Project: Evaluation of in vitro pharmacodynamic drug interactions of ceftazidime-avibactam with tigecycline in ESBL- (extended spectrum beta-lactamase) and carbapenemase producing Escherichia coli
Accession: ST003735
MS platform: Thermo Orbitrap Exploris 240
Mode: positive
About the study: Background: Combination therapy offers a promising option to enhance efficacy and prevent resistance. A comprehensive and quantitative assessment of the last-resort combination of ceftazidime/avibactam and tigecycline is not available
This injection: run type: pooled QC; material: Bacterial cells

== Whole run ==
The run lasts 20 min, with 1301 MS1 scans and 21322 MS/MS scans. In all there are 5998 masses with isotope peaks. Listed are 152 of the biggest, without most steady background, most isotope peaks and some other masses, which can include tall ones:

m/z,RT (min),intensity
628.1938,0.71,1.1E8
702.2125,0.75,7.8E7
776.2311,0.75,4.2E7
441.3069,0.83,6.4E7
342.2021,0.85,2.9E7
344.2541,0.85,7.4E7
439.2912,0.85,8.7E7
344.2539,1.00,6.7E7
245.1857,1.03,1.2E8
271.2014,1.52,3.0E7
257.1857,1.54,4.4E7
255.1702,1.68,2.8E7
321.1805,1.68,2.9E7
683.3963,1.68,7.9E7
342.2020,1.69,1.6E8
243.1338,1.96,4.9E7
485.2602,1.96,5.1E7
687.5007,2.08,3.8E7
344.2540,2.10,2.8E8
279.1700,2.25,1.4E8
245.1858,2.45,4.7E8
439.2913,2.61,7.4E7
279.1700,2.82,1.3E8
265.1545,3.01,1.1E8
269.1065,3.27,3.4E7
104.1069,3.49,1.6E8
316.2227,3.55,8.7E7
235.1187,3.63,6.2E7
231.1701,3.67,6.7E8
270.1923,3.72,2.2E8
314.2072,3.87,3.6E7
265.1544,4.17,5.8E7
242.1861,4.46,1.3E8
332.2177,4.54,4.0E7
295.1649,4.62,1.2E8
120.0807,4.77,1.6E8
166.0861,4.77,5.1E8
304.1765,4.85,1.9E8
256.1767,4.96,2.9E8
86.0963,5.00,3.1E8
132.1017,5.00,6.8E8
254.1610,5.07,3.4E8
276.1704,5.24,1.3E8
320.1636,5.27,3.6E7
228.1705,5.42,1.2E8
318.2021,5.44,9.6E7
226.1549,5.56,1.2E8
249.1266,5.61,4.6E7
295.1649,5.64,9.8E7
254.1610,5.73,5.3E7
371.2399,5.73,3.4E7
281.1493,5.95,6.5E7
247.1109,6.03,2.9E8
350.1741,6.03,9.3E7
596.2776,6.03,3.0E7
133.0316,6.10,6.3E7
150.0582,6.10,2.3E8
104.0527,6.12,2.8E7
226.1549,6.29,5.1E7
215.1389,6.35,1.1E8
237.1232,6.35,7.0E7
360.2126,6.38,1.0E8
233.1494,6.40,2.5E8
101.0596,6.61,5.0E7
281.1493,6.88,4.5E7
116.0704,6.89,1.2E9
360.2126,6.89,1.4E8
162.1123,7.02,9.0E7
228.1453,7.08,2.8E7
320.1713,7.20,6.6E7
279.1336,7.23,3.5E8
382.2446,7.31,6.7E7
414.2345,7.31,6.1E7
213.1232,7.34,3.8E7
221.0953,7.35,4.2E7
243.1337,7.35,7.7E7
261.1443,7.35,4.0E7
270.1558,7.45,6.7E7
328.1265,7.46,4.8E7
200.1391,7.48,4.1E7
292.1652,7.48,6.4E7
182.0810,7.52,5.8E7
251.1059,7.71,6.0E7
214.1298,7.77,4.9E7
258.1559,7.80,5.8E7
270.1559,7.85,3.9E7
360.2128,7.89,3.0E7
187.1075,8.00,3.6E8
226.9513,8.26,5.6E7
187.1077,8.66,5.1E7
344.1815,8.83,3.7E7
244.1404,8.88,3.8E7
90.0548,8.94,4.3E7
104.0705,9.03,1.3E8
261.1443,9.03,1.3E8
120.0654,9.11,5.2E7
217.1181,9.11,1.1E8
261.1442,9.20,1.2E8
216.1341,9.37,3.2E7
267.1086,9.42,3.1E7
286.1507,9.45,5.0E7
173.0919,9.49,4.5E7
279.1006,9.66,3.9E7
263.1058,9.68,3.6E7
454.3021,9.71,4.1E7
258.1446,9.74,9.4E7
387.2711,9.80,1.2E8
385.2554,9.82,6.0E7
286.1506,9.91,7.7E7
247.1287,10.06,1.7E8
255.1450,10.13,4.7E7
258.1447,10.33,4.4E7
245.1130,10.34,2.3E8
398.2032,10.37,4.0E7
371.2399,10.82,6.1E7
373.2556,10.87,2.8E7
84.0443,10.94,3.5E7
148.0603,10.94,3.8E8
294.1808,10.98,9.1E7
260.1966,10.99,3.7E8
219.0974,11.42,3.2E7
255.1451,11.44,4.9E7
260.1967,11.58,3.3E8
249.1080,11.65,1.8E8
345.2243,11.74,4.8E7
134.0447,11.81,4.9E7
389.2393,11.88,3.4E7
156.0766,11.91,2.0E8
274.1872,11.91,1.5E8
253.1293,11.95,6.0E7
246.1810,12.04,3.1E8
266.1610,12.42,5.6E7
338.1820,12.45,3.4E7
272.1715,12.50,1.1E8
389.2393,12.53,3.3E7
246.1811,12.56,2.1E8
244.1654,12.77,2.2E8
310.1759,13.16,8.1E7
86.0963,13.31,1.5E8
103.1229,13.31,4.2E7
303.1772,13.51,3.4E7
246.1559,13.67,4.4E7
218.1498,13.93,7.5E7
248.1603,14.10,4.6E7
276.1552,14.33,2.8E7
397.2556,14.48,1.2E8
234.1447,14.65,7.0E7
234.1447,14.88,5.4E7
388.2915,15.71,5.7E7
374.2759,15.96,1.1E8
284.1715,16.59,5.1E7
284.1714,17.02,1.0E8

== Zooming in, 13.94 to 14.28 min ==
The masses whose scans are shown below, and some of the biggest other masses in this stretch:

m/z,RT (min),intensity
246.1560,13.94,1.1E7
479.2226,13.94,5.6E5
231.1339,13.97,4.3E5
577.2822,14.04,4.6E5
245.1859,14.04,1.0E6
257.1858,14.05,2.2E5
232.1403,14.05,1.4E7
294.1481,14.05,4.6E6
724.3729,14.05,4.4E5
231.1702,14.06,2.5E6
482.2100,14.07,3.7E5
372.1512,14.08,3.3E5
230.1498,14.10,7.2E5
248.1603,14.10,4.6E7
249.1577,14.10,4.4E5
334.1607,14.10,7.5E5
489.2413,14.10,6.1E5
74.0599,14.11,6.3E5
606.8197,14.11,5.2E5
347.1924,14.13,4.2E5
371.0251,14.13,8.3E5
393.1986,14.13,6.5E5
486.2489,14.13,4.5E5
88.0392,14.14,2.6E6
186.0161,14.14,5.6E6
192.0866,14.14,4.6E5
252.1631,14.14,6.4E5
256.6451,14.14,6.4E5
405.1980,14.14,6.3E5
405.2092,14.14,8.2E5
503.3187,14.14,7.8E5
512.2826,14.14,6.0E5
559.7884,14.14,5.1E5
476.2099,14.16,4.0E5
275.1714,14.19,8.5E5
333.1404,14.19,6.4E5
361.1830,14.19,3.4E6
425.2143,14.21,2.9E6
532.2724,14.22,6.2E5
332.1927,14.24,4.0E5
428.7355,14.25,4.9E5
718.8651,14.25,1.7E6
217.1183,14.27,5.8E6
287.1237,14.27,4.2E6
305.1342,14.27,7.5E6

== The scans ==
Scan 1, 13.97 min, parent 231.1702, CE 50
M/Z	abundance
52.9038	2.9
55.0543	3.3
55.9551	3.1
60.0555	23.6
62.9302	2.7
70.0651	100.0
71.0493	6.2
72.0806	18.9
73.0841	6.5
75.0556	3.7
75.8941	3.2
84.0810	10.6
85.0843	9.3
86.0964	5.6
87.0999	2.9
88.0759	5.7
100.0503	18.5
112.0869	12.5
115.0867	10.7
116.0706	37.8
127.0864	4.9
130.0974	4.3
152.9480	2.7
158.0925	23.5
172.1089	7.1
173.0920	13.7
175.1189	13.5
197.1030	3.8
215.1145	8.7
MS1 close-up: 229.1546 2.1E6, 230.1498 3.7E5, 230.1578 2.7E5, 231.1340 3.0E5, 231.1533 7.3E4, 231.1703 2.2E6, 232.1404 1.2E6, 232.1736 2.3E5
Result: [M+H]+ of C11H22N2O3; a weak lead is Ornithine-C6:0, CCCCCC(=O)NC(CCCN)C(=O)O or something close to it.
Peak formulas, by exact mass: m/z 173.0920 C7H13N2O3+ (loss of C4H10); m/z 127.0864 C6H11N2O+; m/z 116.0706 C5H10NO2+; m/z 115.0867 C5H11N2O+; m/z 88.0759 C4H10NO+; m/z 86.0964 C5H12N+; m/z 84.0810 C5H10N+; m/z 72.0806 C4H10N+; m/z 71.0493 C4H7O+; m/z 70.0651 C4H8N+

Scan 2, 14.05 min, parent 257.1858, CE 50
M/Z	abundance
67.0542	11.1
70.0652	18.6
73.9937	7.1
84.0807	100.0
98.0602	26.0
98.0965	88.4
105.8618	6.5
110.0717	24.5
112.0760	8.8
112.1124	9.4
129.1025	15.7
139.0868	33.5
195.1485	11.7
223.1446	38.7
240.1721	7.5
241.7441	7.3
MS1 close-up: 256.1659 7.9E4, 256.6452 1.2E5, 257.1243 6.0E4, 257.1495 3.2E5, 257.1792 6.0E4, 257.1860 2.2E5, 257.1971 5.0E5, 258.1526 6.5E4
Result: Tentative composition C13H25N2O3+. The spectrum may be mixed.
Peak formulas, by exact mass: m/z 223.1446 C12H19N2O2+; m/z 195.1485 C11H19N2O+ (loss of C2H6O2); m/z 139.0868 C7H11N2O+; m/z 129.1025 C6H13N2O+; m/z 112.1124 C7H14N+; m/z 112.0760 C6H10NO+; m/z 98.0965 C6H12N+; m/z 98.0602 C5H8NO+; m/z 84.0807 C5H10N+; m/z 70.0652 C4H8N+; m/z 67.0542 C5H7+

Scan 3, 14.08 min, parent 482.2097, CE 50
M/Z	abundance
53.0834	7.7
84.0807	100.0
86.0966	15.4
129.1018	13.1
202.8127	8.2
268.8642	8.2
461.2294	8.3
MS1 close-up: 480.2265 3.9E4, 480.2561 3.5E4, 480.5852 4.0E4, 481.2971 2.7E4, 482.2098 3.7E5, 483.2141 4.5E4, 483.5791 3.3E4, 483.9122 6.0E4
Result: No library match. No confident formula. Small ions: 129.1018 C6H13N2O+, 86.0966 C5H12N+, 84.0807 C5H10N+.

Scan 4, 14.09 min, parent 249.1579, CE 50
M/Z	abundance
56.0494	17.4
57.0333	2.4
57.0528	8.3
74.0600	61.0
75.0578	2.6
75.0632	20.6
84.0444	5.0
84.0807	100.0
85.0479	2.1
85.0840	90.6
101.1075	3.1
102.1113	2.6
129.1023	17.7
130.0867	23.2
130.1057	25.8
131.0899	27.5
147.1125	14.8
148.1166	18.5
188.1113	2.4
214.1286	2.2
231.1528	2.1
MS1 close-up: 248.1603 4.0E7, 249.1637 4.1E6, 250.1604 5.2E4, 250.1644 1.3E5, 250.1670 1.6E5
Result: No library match. No confident formula. Small ions: 147.1125 C6H15N2O2+, 130.0867 C6H12NO2+, 129.1023 C6H13N2O+, 84.0807 C5H10N+, 84.0444 C4H6NO+, 74.0600 C3H8NO+, 56.0494 C3H6N+. The spectrum may be mixed.

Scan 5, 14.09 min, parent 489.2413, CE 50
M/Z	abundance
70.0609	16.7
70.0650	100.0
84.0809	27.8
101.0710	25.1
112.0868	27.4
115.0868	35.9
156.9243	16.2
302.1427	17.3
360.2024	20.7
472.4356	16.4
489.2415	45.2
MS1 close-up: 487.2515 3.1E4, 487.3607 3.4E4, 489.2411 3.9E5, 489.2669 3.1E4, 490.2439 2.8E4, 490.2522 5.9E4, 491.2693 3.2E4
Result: C18H33N8O8+; most likely C18H32N8O8 as [M+H]+. No structure assigned. A better scan would help confirm this.
Peak formulas, by exact mass: m/z 489.2415 C18H33N8O8+ (precursor); m/z 115.0868 C5H11N2O+; m/z 112.0868 C5H10N3+; m/z 101.0710 C4H9N2O+; m/z 84.0809 C5H10N+; m/z 70.0650 C4H8N+

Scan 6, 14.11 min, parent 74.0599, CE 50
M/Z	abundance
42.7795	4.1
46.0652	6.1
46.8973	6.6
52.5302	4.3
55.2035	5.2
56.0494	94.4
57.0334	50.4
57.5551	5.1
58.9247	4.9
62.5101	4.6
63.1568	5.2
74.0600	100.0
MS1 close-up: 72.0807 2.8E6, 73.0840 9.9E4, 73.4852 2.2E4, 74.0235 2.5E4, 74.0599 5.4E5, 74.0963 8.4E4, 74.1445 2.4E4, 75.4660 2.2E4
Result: Ion formula C3H8NO+; adduct and structure open. Possibly formed in the source.
Peak formulas, by exact mass: m/z 74.0600 C3H8NO+ (precursor); m/z 57.0334 C3H5O+ (loss of NH3); m/z 56.0494 C3H6N+ (loss of H2O); m/z 46.0652 C2H8N+ (loss of CO)

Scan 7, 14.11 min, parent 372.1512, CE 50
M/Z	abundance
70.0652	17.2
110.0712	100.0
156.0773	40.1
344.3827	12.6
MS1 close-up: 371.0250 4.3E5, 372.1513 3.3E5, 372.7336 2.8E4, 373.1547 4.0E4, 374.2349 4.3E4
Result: [M+H]+ of C14H21N5O7; a weak lead is NC(CO)C(=O)NC(CCC(=O)O)C(=O)NC(Cc1cnc[nH]1)C(=O)O or something close to it.
Peak formulas, by exact mass: m/z 156.0773 C6H10N3O2+; m/z 110.0712 C5H8N3+; m/z 70.0652 C4H8N+
Ranked candidates for C14H21N5O7 [M+H]+: 25% NC(CO)C(=O)NC(CCC(=O)O)C(=O)NC(Cc1cnc[nH]1)C(=O)O; 75% none of these

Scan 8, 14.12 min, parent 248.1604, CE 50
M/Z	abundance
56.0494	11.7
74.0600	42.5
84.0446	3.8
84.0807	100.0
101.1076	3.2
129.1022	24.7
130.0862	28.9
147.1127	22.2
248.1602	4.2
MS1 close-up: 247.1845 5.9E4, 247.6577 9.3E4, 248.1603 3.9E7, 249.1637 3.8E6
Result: Likely Thr-Lys, CC(O)C(N)C(=O)NC(CCCCN)C(=O)O or a close isomer (C10H21N3O4, [M+H]+).
Peak formulas, by exact mass: m/z 248.1602 C10H22N3O4+ (precursor); m/z 147.1127 C6H15N2O2+; m/z 130.0862 C6H12NO2+; m/z 129.1022 C6H13N2O+; m/z 84.0807 C5H10N+; m/z 74.0600 C3H8NO+; m/z 56.0494 C3H6N+

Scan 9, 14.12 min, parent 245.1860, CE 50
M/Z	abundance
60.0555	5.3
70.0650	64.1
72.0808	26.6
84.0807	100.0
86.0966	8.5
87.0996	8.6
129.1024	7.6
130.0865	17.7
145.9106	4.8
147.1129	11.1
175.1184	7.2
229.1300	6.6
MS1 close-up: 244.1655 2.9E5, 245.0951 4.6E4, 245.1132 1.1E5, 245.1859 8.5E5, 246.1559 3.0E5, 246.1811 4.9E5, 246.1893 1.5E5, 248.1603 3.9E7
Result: [M+H]+ of C12H24N2O3; a weak lead is 6-amino-2-(hexanoylamino)hexanoic acid, CCCCCC(=O)NC(CCCCN)C(=O)O or something close to it.
Peak formulas, by exact mass: m/z 147.1129 C6H15N2O2+ (loss of C6H10O); m/z 130.0865 C6H12NO2+; m/z 129.1024 C6H13N2O+; m/z 86.0966 C5H12N+; m/z 84.0807 C5H10N+; m/z 72.0808 C4H10N+; m/z 70.0650 C4H8N+
Ranked candidates for C12H24N2O3 [M+H]+: 7% 6-amino-2-(hexanoylamino)hexanoic acid, CCCCCC(=O)NC(CCCCN)C(=O)O; 3% 2-amino-6-(hexanoylamino)hexanoic acid, CCCCCC(=O)NCCCCC(N)C(=O)O; 90% none of these

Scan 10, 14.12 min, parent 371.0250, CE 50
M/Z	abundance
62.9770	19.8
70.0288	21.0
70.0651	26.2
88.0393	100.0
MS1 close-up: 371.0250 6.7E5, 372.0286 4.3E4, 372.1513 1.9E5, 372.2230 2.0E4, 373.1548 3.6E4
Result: [2M+H]+ of C3H8NO6P, probably O-phosphoserine, NC(COP(=O)(O)O)C(=O)O. Another ion of the same compound would help confirm this.
Peak formulas, by exact mass: m/z 88.0393 C3H6NO2+; m/z 70.0651 C4H8N+; m/z 70.0288 C3H4NO+

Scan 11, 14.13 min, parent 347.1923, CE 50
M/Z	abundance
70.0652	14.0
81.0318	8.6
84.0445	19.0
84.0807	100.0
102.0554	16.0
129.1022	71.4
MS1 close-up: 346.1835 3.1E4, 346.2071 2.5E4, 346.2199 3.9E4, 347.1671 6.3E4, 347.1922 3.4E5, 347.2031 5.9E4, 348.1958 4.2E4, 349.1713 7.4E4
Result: C14H27N4O6+; most likely C14H26N4O6 as [M+H]+. No structure assigned.
Peak formulas, by exact mass: m/z 129.1022 C6H13N2O+; m/z 102.0554 C4H8NO2+; m/z 84.0807 C5H10N+; m/z 84.0445 C4H6NO+; m/z 70.0652 C4H8N+
Ranked candidates for C14H26N4O6 [M+H]+: 27% Lys-Glu-Ala, CC(NC(=O)C(CCC(=O)O)NC(=O)C(N)CCCCN)C(=O)O; 6% Glu-Lys-Ala, CC(NC(=O)C(CCCCN)NC(=O)C(N)CCC(=O)O)C(=O)O; 67% none of these

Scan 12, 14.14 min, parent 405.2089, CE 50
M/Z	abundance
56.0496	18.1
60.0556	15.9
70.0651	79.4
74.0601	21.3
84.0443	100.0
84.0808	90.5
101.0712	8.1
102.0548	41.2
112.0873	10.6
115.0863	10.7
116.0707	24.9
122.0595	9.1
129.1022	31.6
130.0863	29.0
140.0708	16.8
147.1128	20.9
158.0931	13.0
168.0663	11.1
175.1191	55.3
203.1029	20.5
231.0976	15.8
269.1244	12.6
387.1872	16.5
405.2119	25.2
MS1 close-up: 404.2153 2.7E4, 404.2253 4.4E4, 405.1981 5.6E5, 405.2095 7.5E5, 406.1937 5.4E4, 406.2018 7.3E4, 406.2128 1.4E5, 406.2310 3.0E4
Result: [M+H]+ of C15H28N6O7; a weak lead is Glu-Thr-Arg, CC(O)C(NC(=O)C(N)CCC(=O)O)C(=O)NC(CCCN=C(N)N)C(=O)O or something close to it.
Peak formulas, by exact mass: m/z 405.2119 C15H29N6O7+ (precursor); m/z 269.1244 C11H17N4O4+; m/z 231.0976 C9H15N2O5+; m/z 203.1029 C8H15N2O4+; m/z 175.1191 C6H15N4O2+; m/z 168.0663 C8H10NO3+; m/z 158.0931 C6H12N3O2+; m/z 147.1128 C6H15N2O2+; m/z 140.0708 C7H10NO2+; m/z 130.0863 C6H12NO2+; m/z 129.1022 C6H13N2O+; m/z 122.0595 C7H8NO+; m/z 116.0707 C5H10NO2+; m/z 115.0863 C5H11N2O+; m/z 112.0873 C5H10N3+; m/z 102.0548 C4H8NO2+; m/z 101.0712 C4H9N2O+; m/z 84.0808 C5H10N+; m/z 84.0443 C4H6NO+; m/z 74.0601 C3H8NO+; m/z 70.0651 C4H8N+; m/z 56.0496 C3H6N+

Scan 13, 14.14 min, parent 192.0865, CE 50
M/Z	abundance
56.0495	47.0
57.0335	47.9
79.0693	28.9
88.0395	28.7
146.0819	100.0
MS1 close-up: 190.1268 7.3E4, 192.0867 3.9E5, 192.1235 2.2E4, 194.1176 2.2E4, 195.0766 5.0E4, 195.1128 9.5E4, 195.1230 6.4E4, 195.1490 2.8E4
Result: C7H14NO5+; most likely C7H13NO5 as [M+H]+. No structure assigned.
Peak formulas, by exact mass: m/z 146.0819 C6H12NO3+ (loss of CH2O2); m/z 88.0395 C3H6NO2+; m/z 57.0335 C3H5O+; m/z 56.0495 C3H6N+

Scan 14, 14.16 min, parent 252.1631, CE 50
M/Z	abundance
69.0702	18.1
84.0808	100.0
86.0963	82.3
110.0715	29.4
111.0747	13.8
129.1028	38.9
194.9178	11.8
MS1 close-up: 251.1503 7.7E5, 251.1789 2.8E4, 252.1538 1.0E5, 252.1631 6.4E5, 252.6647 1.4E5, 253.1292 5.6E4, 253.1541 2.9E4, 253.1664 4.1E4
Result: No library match. No confident formula. Small ions: 86.0963 C5H12N+.

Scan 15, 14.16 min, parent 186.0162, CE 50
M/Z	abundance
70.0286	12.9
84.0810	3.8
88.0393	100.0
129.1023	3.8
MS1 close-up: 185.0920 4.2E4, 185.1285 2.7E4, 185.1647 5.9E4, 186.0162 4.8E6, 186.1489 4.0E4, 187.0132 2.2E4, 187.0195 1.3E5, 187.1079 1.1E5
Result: Comes out with scan 10, and the two masses fit one molecule, C3H8NO6P, as [2M+H]+ there and [M+H]+ here. [M+H]+ of C3H8NO6P, probably O-phosphoserine, NC(COP(=O)(O)O)C(=O)O.
Peak formulas, by exact mass: m/z 88.0393 C3H6NO2+ (loss of H3PO4); m/z 70.0286 C3H4NO+
Ranked candidates for C3H8NO6P [M+H]+: 89% O-phosphoserine, NC(COP(=O)(O)O)C(=O)O; 11% none of these

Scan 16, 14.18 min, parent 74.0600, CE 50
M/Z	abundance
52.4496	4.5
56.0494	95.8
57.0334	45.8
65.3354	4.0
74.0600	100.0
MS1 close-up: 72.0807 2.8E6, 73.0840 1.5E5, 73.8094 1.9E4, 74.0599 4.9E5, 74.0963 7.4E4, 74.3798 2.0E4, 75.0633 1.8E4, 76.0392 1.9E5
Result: Ion formula C3H8NO+; adduct and structure open. Possibly formed in the source.
Peak formulas, by exact mass: m/z 74.0600 C3H8NO+ (precursor); m/z 57.0334 C3H5O+ (loss of NH3); m/z 56.0494 C3H6N+ (loss of H2O)

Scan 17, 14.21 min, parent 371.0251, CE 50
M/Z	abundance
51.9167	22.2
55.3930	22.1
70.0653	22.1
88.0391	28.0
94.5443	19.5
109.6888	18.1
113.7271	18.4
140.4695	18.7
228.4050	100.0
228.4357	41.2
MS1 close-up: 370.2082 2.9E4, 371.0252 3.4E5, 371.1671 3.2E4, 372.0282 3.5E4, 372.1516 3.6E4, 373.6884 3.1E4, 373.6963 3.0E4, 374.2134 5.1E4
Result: Tentative composition C6H17N2O12P2+. A better scan would help confirm this. Much of the strong signal is not assigned to this ion.

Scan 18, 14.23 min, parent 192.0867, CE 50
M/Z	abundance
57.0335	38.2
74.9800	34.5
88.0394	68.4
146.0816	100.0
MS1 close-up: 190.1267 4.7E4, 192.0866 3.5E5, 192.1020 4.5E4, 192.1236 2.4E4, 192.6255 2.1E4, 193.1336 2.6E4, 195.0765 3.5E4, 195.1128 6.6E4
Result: Ion formula C7H14NO5+; adduct and structure open. Likely class: Carboxylic acids and derivatives.
Peak formulas, by exact mass: m/z 146.0816 C6H12NO3+ (loss of CH2O2); m/z 88.0394 C3H6NO2+; m/z 57.0335 C3H5O+

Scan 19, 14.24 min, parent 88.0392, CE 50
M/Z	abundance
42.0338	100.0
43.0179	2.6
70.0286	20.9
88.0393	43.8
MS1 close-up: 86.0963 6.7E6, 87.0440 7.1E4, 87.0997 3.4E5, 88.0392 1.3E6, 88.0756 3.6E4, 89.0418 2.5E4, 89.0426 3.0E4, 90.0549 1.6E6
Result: Ion formula C3H6NO2+; adduct and structure open. Possibly formed in the source.
Peak formulas, by exact mass: m/z 88.0393 C3H6NO2+ (precursor); m/z 70.0286 C3H4NO+ (loss of H2O); m/z 42.0338 C2H4N+ (loss of CH2O2)

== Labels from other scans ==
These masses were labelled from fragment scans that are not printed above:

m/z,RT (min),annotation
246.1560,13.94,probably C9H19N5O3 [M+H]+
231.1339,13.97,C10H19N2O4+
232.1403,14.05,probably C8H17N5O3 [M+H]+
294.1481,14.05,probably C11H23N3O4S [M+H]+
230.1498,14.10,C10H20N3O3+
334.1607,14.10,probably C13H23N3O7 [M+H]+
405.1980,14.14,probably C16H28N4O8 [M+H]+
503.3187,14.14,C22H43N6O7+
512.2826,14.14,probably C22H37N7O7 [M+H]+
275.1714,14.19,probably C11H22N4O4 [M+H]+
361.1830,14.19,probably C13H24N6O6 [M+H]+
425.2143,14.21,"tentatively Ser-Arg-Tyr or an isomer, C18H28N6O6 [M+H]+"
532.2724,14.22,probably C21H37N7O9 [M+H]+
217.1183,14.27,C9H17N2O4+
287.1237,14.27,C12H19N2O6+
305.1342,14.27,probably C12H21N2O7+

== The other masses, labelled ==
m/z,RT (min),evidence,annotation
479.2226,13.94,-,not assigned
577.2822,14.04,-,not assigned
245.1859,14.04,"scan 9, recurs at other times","tentatively 6-amino-2-(hexanoylamino)hexanoic acid or an isomer, C12H24N2O3 [M+H]+ (perhaps background, or a peak's tail)"
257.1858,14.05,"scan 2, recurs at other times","tentatively C13H25N2O3+ (the spectrum may be mixed) (perhaps background, or a peak's tail)"
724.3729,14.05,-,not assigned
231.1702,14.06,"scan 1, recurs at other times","tentatively Ornithine-C6:0 or an isomer, C11H22N2O3 [M+H]+ (perhaps background, or a peak's tail)"
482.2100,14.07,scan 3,not assigned
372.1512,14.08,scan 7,"tentatively NC(CO)C(=O)NC(CCC(=O)O)C(=O)NC(Cc1cnc[nH]1)C(=O)O or an isomer, C14H21N5O7 [M+H]+"
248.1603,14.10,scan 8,"likely Thr-Lys or an isomer, C10H21N3O4 [M+H]+"
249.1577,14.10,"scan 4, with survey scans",probably an isotope peak of 248.1603
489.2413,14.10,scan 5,probably C18H32N8O8 [M+H]+
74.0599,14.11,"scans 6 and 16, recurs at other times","C3H8NO+ (perhaps background, or a peak's tail)"
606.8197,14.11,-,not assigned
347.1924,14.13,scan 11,probably C14H26N4O6 [M+H]+
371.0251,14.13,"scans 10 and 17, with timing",probably [2M+H]+ of the molecule that gives 186.0161 (likely O-phosphoserine)
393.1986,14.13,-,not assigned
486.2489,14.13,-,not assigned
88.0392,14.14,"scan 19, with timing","C3H6NO2+, probably an in-source fragment of the molecule that gives 186.0161 (likely O-phosphoserine)"
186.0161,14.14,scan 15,"likely O-phosphoserine, C3H8NO6P [M+H]+"
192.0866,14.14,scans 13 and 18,probably C7H13NO5 [M+H]+
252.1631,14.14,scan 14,not assigned
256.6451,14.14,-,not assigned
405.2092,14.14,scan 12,"tentatively Glu-Thr-Arg or an isomer, C15H28N6O7 [M+H]+"
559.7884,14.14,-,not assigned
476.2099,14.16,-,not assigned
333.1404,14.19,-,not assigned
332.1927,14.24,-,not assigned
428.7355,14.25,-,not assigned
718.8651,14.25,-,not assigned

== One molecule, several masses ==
- At 14.14 min, 3 masses probably come from one molecule, likely O-phosphoserine (C3H8NO6P): 186.0161 [M+H]+, 371.0251 [2M+H]+ and 88.0392 fragment.